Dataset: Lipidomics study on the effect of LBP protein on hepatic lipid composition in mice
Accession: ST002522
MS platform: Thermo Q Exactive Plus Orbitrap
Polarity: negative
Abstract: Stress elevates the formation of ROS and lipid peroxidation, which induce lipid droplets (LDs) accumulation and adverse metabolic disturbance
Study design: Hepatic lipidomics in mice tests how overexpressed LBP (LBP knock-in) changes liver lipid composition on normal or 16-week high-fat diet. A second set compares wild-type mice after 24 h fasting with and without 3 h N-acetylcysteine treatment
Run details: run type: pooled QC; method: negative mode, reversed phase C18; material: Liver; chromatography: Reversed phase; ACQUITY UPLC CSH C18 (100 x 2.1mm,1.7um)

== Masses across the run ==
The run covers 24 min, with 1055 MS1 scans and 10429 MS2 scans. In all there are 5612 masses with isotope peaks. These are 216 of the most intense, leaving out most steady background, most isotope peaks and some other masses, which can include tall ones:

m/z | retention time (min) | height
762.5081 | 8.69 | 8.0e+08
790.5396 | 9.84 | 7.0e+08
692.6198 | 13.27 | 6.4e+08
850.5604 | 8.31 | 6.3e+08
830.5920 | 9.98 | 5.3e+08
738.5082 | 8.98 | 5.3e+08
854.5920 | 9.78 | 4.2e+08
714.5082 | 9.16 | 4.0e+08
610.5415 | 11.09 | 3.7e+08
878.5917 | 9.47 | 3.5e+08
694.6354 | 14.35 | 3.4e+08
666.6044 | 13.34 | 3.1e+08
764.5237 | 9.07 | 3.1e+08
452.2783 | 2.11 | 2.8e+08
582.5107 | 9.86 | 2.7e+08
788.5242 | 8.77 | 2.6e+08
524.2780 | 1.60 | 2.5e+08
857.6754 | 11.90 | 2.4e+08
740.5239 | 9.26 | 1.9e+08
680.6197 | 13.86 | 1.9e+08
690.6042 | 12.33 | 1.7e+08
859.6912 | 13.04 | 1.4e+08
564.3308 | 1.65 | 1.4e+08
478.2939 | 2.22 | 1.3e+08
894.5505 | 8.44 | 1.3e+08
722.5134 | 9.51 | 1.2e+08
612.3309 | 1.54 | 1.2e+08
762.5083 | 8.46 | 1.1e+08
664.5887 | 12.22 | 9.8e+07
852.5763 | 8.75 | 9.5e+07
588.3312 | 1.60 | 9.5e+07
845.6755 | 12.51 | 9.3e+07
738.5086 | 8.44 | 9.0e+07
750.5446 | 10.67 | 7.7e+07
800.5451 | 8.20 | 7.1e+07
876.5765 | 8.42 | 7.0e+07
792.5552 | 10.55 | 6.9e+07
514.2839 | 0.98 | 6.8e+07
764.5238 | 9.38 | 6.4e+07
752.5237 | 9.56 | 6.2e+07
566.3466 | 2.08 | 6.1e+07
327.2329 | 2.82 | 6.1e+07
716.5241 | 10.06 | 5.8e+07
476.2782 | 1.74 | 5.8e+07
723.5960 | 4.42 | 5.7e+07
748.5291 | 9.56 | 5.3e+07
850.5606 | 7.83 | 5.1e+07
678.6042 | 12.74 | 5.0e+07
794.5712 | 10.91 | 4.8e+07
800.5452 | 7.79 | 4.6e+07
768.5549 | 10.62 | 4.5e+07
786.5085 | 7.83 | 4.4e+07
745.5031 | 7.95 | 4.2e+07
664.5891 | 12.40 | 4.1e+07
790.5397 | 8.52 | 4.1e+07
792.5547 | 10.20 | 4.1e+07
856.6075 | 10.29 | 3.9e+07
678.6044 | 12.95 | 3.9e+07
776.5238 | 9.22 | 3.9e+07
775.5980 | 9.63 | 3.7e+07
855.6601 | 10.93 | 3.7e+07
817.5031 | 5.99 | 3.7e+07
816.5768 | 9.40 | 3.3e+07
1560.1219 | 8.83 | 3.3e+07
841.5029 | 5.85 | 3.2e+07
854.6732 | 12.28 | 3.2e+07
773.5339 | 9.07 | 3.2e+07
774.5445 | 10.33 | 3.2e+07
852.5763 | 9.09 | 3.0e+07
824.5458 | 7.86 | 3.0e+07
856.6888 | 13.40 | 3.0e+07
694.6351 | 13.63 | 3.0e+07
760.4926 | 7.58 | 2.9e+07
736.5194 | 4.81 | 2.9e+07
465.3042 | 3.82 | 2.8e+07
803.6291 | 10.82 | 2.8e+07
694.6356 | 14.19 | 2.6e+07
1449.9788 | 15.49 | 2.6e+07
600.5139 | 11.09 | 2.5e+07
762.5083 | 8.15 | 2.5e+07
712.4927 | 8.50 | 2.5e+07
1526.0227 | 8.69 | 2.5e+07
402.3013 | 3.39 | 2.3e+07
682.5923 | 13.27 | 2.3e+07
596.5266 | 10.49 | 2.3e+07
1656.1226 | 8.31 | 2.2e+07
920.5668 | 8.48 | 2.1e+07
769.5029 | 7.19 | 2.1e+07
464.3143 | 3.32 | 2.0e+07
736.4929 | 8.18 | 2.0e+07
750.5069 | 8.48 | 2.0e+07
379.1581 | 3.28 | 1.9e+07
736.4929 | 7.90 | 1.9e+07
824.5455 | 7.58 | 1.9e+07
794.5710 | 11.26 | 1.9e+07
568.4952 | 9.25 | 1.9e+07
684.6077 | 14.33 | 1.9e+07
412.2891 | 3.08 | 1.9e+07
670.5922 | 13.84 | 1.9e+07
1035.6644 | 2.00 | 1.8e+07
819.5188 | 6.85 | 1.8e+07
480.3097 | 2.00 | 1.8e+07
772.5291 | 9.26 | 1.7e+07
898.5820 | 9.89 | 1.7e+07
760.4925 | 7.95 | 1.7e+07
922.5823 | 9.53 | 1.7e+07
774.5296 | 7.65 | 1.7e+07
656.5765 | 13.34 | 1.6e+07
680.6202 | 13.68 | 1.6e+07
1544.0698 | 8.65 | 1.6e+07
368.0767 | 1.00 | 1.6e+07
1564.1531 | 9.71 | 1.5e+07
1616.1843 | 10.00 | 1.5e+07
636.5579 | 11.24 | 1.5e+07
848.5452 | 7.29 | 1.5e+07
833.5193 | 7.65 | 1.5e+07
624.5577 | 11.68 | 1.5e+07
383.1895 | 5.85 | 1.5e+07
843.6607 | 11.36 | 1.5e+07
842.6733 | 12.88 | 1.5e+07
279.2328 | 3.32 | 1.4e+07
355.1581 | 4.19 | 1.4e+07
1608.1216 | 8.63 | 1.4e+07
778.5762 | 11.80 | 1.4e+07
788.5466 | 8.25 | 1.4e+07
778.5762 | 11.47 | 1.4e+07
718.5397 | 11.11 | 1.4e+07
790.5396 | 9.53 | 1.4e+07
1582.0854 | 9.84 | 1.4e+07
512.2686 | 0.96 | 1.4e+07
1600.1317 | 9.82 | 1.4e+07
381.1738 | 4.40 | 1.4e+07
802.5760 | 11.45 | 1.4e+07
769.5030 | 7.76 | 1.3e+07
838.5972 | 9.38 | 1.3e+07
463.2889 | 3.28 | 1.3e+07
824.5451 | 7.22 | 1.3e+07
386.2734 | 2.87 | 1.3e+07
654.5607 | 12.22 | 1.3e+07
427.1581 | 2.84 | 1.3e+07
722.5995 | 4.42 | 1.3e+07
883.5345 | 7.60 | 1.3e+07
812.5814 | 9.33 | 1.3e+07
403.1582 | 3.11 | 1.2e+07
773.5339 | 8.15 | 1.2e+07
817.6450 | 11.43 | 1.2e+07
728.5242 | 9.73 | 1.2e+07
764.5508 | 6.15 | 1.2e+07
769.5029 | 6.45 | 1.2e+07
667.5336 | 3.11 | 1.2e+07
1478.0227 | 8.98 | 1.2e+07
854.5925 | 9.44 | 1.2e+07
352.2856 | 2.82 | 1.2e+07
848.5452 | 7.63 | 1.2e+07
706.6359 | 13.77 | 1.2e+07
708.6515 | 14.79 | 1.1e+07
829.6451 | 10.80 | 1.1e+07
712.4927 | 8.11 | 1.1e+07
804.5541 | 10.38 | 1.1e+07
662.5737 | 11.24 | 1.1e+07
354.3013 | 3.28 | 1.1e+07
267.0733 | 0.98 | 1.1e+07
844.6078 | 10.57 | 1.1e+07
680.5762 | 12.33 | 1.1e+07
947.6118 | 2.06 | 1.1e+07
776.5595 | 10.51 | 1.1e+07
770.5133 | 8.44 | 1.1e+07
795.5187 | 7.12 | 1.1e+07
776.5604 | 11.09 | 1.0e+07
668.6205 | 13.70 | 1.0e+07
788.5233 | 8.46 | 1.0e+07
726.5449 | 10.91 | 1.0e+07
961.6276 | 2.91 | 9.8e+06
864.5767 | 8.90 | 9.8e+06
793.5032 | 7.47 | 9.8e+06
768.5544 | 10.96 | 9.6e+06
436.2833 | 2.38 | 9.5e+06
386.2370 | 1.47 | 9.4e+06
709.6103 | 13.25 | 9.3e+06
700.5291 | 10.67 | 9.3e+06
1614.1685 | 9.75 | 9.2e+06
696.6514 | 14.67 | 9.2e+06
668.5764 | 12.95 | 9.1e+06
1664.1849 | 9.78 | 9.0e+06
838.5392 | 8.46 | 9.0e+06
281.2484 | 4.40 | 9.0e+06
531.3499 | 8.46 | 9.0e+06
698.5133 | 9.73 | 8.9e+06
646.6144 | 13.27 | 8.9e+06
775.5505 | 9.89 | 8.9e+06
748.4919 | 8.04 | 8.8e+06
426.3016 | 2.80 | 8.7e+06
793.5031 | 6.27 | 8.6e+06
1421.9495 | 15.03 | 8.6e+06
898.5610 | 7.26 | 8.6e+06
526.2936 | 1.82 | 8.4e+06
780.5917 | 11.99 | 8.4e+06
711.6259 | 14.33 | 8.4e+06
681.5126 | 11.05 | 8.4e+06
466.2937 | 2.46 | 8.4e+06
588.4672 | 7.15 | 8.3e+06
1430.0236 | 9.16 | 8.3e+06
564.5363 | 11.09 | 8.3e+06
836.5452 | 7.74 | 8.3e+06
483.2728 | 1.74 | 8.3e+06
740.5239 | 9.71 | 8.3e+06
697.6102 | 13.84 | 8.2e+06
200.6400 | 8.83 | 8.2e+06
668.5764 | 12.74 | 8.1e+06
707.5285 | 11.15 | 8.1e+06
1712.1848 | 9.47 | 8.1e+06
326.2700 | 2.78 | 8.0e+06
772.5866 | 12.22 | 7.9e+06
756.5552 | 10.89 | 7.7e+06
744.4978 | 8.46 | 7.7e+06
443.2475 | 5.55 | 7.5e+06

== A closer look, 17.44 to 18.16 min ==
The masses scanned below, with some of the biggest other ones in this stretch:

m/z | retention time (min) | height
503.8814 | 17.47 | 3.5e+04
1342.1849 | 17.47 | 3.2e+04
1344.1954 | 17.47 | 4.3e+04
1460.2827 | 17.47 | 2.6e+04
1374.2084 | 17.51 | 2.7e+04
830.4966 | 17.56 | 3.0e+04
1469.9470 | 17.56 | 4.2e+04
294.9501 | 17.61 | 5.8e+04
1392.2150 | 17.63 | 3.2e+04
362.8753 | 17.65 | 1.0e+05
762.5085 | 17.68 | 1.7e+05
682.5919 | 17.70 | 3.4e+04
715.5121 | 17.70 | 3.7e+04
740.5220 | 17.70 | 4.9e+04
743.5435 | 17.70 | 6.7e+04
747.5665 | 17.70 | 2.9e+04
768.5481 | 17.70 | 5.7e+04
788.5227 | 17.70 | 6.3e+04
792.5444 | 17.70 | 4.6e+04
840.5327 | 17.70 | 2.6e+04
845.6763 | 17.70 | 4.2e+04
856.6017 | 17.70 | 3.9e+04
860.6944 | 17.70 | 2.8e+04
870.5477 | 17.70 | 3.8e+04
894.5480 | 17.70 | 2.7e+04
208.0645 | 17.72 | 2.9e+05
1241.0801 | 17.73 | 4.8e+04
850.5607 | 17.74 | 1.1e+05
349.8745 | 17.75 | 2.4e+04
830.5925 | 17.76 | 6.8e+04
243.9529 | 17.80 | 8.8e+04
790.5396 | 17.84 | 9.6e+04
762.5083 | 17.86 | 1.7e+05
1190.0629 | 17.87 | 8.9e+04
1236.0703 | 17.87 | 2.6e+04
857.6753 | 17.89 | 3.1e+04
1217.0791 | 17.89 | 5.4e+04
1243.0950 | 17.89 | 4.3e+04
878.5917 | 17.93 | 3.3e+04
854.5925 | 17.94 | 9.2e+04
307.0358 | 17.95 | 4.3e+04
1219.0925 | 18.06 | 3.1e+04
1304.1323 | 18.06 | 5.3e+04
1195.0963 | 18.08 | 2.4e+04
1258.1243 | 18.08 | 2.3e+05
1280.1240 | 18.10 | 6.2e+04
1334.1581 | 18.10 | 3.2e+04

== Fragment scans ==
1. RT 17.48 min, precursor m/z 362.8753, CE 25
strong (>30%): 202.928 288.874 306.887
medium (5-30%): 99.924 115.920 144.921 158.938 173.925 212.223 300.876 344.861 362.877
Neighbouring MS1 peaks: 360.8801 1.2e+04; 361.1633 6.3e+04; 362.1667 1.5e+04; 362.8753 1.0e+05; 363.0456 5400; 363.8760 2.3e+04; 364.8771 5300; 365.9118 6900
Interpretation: Likely inorganic or metal-containing ion. Estimated probability 0.80.

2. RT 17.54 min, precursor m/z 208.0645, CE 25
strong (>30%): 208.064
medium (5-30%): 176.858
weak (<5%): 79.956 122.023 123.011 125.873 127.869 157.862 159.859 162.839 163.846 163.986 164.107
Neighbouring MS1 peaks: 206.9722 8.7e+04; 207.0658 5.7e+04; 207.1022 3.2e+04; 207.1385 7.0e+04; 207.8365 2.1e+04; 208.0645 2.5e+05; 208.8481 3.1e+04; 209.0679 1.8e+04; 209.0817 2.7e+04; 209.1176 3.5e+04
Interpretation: Likely inorganic or metal-containing ion. Estimated probability 0.80.

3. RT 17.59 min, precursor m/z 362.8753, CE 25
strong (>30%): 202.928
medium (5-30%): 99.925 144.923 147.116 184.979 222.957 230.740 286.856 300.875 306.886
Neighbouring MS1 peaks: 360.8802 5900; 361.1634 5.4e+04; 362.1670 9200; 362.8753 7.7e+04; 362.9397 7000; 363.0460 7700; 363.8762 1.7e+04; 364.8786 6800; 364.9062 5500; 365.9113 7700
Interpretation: Likely inorganic or metal-containing ion. Estimated probability 0.65.

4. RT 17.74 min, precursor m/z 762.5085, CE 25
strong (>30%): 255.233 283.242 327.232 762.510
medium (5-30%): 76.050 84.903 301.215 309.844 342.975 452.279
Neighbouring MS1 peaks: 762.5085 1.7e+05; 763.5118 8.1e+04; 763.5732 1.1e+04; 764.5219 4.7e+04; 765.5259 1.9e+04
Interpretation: C43H73NO8P-; most likely C43H74NO8P as [M-H]-. No structure assigned. Estimated probability 0.99. Likely class: Glycerophospholipids.
Assigned peaks:
  255.233 C16H31O2-
  283.242 C21H31-
  327.232 C22H31O2-
  452.279 C21H43NO7P-
  762.510 C43H73NO8P- (precursor)

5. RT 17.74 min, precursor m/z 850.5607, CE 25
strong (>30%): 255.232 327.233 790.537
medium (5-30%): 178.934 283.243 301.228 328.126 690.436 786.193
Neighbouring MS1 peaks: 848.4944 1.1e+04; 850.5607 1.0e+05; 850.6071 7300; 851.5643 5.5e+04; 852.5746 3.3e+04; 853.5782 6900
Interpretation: The fragments point to phosphatidylcholine: PC 16:0_22:6, C46H80NO8P, [M+HCOO]-. Chain lengths come from the fragments; sn-positions and double-bond positions are open.
Assigned peaks:
  255.232 C16H31O2-
  283.243 C21H31-
  327.233 C22H31O2-
  690.436 C35H65NO10P- (loss of C12H16)
  790.537 C45H77NO8P- (loss of C2H4O2)

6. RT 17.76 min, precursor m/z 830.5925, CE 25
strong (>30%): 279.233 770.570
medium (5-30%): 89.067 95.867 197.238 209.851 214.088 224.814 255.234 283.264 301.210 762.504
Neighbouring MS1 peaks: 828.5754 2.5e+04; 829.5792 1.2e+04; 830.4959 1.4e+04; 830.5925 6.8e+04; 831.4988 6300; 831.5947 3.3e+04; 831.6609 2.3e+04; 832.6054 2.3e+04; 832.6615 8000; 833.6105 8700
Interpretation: phosphatidylcholine; PC 18:0_18:2; C44H84NO8P; [M+HCOO]-. Double-bond positions are not determined.
Assigned peaks:
  214.088 C13H12NO2-
  255.234 C16H31O2-
  279.233 C18H31O2-
  283.264 C18H35O2-
  770.570 C43H81NO8P- (loss of C2H4O2)

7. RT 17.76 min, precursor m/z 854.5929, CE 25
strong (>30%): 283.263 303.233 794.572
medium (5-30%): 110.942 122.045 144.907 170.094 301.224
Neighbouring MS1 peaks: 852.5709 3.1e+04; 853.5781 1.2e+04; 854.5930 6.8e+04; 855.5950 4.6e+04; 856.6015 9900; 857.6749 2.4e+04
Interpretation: [M+HCOO]- of PC 18:0_20:4, C46H84NO8P (rule-based lipid annotation).
Assigned peaks:
  122.045 C3H8NO4-
  170.094 C5H17NO3P-
  283.263 C18H35O2-
  303.233 C20H31O2-
  794.572 C45H81NO8P- (loss of C2H4O2)

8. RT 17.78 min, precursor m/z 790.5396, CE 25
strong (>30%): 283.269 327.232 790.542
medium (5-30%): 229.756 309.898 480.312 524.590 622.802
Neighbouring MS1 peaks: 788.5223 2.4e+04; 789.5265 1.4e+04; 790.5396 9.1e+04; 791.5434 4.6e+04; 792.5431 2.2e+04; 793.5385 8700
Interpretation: C45H77NO8P-; most likely C45H78NO8P as [M-H]-. No structure assigned. Estimated probability 0.96. Likely class: Glycerophospholipids.
Assigned peaks:
  327.232 C22H31O2-
  480.312 C30H42NO4-
  790.542 C45H77NO8P- (precursor)

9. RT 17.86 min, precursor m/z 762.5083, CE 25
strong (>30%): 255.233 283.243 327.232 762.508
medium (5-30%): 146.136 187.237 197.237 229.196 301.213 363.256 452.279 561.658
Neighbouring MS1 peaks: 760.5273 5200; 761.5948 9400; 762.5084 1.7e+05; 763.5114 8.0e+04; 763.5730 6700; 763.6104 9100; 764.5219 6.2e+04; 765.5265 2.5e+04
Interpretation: C43H73NO8P-; most likely C43H74NO8P as [M-H]-. No structure assigned. Estimated probability 0.98. Likely class: Glycerophospholipids.
Assigned peaks:
  229.196 C17H25-
  255.233 C16H31O2-
  283.243 C21H31-
  327.232 C22H31O2-
  363.256 C25H33NO-•
  762.508 C43H73NO8P- (precursor)

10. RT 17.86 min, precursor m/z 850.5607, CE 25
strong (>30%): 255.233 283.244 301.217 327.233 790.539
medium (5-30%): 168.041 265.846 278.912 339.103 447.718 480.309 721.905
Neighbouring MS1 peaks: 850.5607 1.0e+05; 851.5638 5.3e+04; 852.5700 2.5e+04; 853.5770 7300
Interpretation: Level 3: PC 16:0_22:6 | C46H80NO8P | [M+HCOO]-.
Assigned peaks:
  255.233 C16H31O2-
  283.244 C21H31-
  301.217 C20H29O2-
  327.233 C22H31O2-
  339.103 C23H15O3-
  480.309 C23H47NO7P-
  790.539 C45H77NO8P- (loss of C2H4O2)

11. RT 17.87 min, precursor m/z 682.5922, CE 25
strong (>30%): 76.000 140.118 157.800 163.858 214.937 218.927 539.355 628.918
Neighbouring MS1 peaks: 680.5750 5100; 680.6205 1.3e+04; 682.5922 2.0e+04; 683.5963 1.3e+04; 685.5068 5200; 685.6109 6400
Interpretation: Likely inorganic or metal-containing ion. Estimated probability 0.65.

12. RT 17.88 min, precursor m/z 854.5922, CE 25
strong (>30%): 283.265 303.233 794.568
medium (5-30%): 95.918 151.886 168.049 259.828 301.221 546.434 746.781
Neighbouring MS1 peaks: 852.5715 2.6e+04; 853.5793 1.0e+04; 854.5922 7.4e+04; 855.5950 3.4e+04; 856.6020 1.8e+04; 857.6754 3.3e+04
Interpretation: phosphatidylcholine; PC 18:0_20:4; C46H84NO8P; [M+HCOO]-.
Assigned peaks:
  283.265 C18H35O2-
  303.233 C20H31O2-
  794.568 C45H81NO8P- (loss of C2H4O2)

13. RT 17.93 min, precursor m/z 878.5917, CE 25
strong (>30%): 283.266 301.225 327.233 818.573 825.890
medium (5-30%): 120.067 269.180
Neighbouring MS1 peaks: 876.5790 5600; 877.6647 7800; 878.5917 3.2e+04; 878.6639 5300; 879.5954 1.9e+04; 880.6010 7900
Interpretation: C49H85NO10P-; most likely C48H84NO8P as [M+HCOO]-. No structure assigned. Estimated probability 0.92. Likely class: Glycerophospholipids.
Assigned peaks:
  120.067 C4H10NO3-
  327.233 C22H31O2-

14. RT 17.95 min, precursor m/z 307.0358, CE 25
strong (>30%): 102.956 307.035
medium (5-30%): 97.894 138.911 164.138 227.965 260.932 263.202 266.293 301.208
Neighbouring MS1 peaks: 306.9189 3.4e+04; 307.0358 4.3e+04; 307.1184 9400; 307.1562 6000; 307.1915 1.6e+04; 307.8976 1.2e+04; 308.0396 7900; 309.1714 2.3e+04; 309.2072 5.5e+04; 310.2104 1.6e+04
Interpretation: Likely inorganic or metal-containing ion. Estimated probability 0.65. The spectrum may be mixed.

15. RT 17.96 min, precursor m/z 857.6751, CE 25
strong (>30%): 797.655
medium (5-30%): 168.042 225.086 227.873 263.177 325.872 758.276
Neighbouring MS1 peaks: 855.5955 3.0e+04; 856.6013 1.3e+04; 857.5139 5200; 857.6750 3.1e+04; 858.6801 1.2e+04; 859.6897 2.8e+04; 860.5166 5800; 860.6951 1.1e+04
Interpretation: sphingomyelin; SM 42:2;O2; C47H93N2O6P; [M+HCOO]-.
Assigned peaks:
  168.042 C8H8O4-•
  797.655 C46H90N2O6P- (loss of C2H4O2)

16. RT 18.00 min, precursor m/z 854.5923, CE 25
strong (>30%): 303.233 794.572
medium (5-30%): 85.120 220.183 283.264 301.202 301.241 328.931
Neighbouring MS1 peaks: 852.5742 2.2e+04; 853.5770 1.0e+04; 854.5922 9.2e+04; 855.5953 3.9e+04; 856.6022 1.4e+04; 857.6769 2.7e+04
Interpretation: The fragments point to phosphatidylcholine: PC 18:0_20:4, C46H84NO8P, [M+HCOO]-.
Assigned peaks:
  283.264 C18H35O2-
  301.202 C16H29O5-
  301.241 C20H31NO-•
  303.233 C20H31O2-
  794.572 C45H81NO8P- (loss of C2H4O2)

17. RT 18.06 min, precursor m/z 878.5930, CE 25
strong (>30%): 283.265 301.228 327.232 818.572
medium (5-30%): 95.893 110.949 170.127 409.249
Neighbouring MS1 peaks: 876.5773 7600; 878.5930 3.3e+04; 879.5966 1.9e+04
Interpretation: Lipid: PC 18:0_22:6 (C48H84NO8P, [M+HCOO]-).
Assigned peaks:
  327.232 C22H31O2-
  818.572 C47H81NO8P- (loss of C2H4O2)

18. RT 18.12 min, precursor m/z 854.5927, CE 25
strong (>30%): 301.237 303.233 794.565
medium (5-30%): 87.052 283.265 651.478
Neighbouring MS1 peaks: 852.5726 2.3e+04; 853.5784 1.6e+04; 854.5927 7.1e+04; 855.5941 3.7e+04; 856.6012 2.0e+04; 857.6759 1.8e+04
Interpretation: Lipid PC 38:4 (C46H84NO8P, [M+HCOO]-); chains and positions are not fixed. Estimated probability 0.95.
Assigned peaks:
  283.265 C18H35O2-
  303.233 C20H31O2-

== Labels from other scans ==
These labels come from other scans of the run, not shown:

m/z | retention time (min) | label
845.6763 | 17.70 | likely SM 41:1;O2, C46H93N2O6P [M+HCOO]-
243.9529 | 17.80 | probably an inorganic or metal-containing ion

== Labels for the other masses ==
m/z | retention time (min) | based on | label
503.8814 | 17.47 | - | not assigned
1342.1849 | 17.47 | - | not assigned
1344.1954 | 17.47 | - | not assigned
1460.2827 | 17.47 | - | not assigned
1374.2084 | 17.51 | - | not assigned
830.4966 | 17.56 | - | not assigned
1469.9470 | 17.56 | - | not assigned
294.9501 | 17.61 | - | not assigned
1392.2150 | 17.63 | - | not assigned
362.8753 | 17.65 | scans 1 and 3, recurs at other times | probably an inorganic or metal-containing ion (perhaps background, or a peak's tail)
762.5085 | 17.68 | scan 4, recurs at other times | probably C43H74NO8P [M-H]- (perhaps background, or a peak's tail)
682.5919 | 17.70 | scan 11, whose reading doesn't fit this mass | not assigned
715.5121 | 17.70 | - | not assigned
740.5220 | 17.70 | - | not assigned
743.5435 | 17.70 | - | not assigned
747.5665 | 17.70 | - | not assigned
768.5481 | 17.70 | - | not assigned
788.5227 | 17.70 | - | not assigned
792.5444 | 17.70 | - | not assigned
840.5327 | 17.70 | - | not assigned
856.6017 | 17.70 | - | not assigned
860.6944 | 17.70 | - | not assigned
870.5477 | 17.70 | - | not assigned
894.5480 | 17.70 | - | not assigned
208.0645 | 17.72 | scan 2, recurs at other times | probably an inorganic or metal-containing ion (perhaps background, or a peak's tail)
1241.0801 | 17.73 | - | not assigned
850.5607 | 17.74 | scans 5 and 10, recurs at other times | PC 16:0_22:6, C46H80NO8P [M+HCOO]- (perhaps background, or a peak's tail)
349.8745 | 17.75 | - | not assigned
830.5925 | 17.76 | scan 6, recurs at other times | PC 18:0_18:2, C44H84NO8P [M+HCOO]- (perhaps background, or a peak's tail)
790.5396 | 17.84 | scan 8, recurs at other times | probably C45H78NO8P [M-H]- (perhaps background, or a peak's tail)
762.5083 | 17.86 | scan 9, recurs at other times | probably C43H74NO8P [M-H]- (perhaps background, or a peak's tail)
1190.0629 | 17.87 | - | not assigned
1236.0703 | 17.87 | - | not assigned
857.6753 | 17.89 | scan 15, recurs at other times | SM 42:2;O2, C47H93N2O6P [M+HCOO]- (perhaps background, or a peak's tail)
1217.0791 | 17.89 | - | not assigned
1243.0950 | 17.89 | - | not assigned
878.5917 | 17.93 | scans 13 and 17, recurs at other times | PC 18:0_22:6, C48H84NO8P [M+HCOO]- (perhaps background, or a peak's tail)
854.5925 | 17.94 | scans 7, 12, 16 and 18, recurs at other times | PC 18:0_20:4, C46H84NO8P [M+HCOO]- (perhaps background, or a peak's tail)
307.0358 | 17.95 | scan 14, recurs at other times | probably an inorganic or metal-containing ion (perhaps background, or a peak's tail)
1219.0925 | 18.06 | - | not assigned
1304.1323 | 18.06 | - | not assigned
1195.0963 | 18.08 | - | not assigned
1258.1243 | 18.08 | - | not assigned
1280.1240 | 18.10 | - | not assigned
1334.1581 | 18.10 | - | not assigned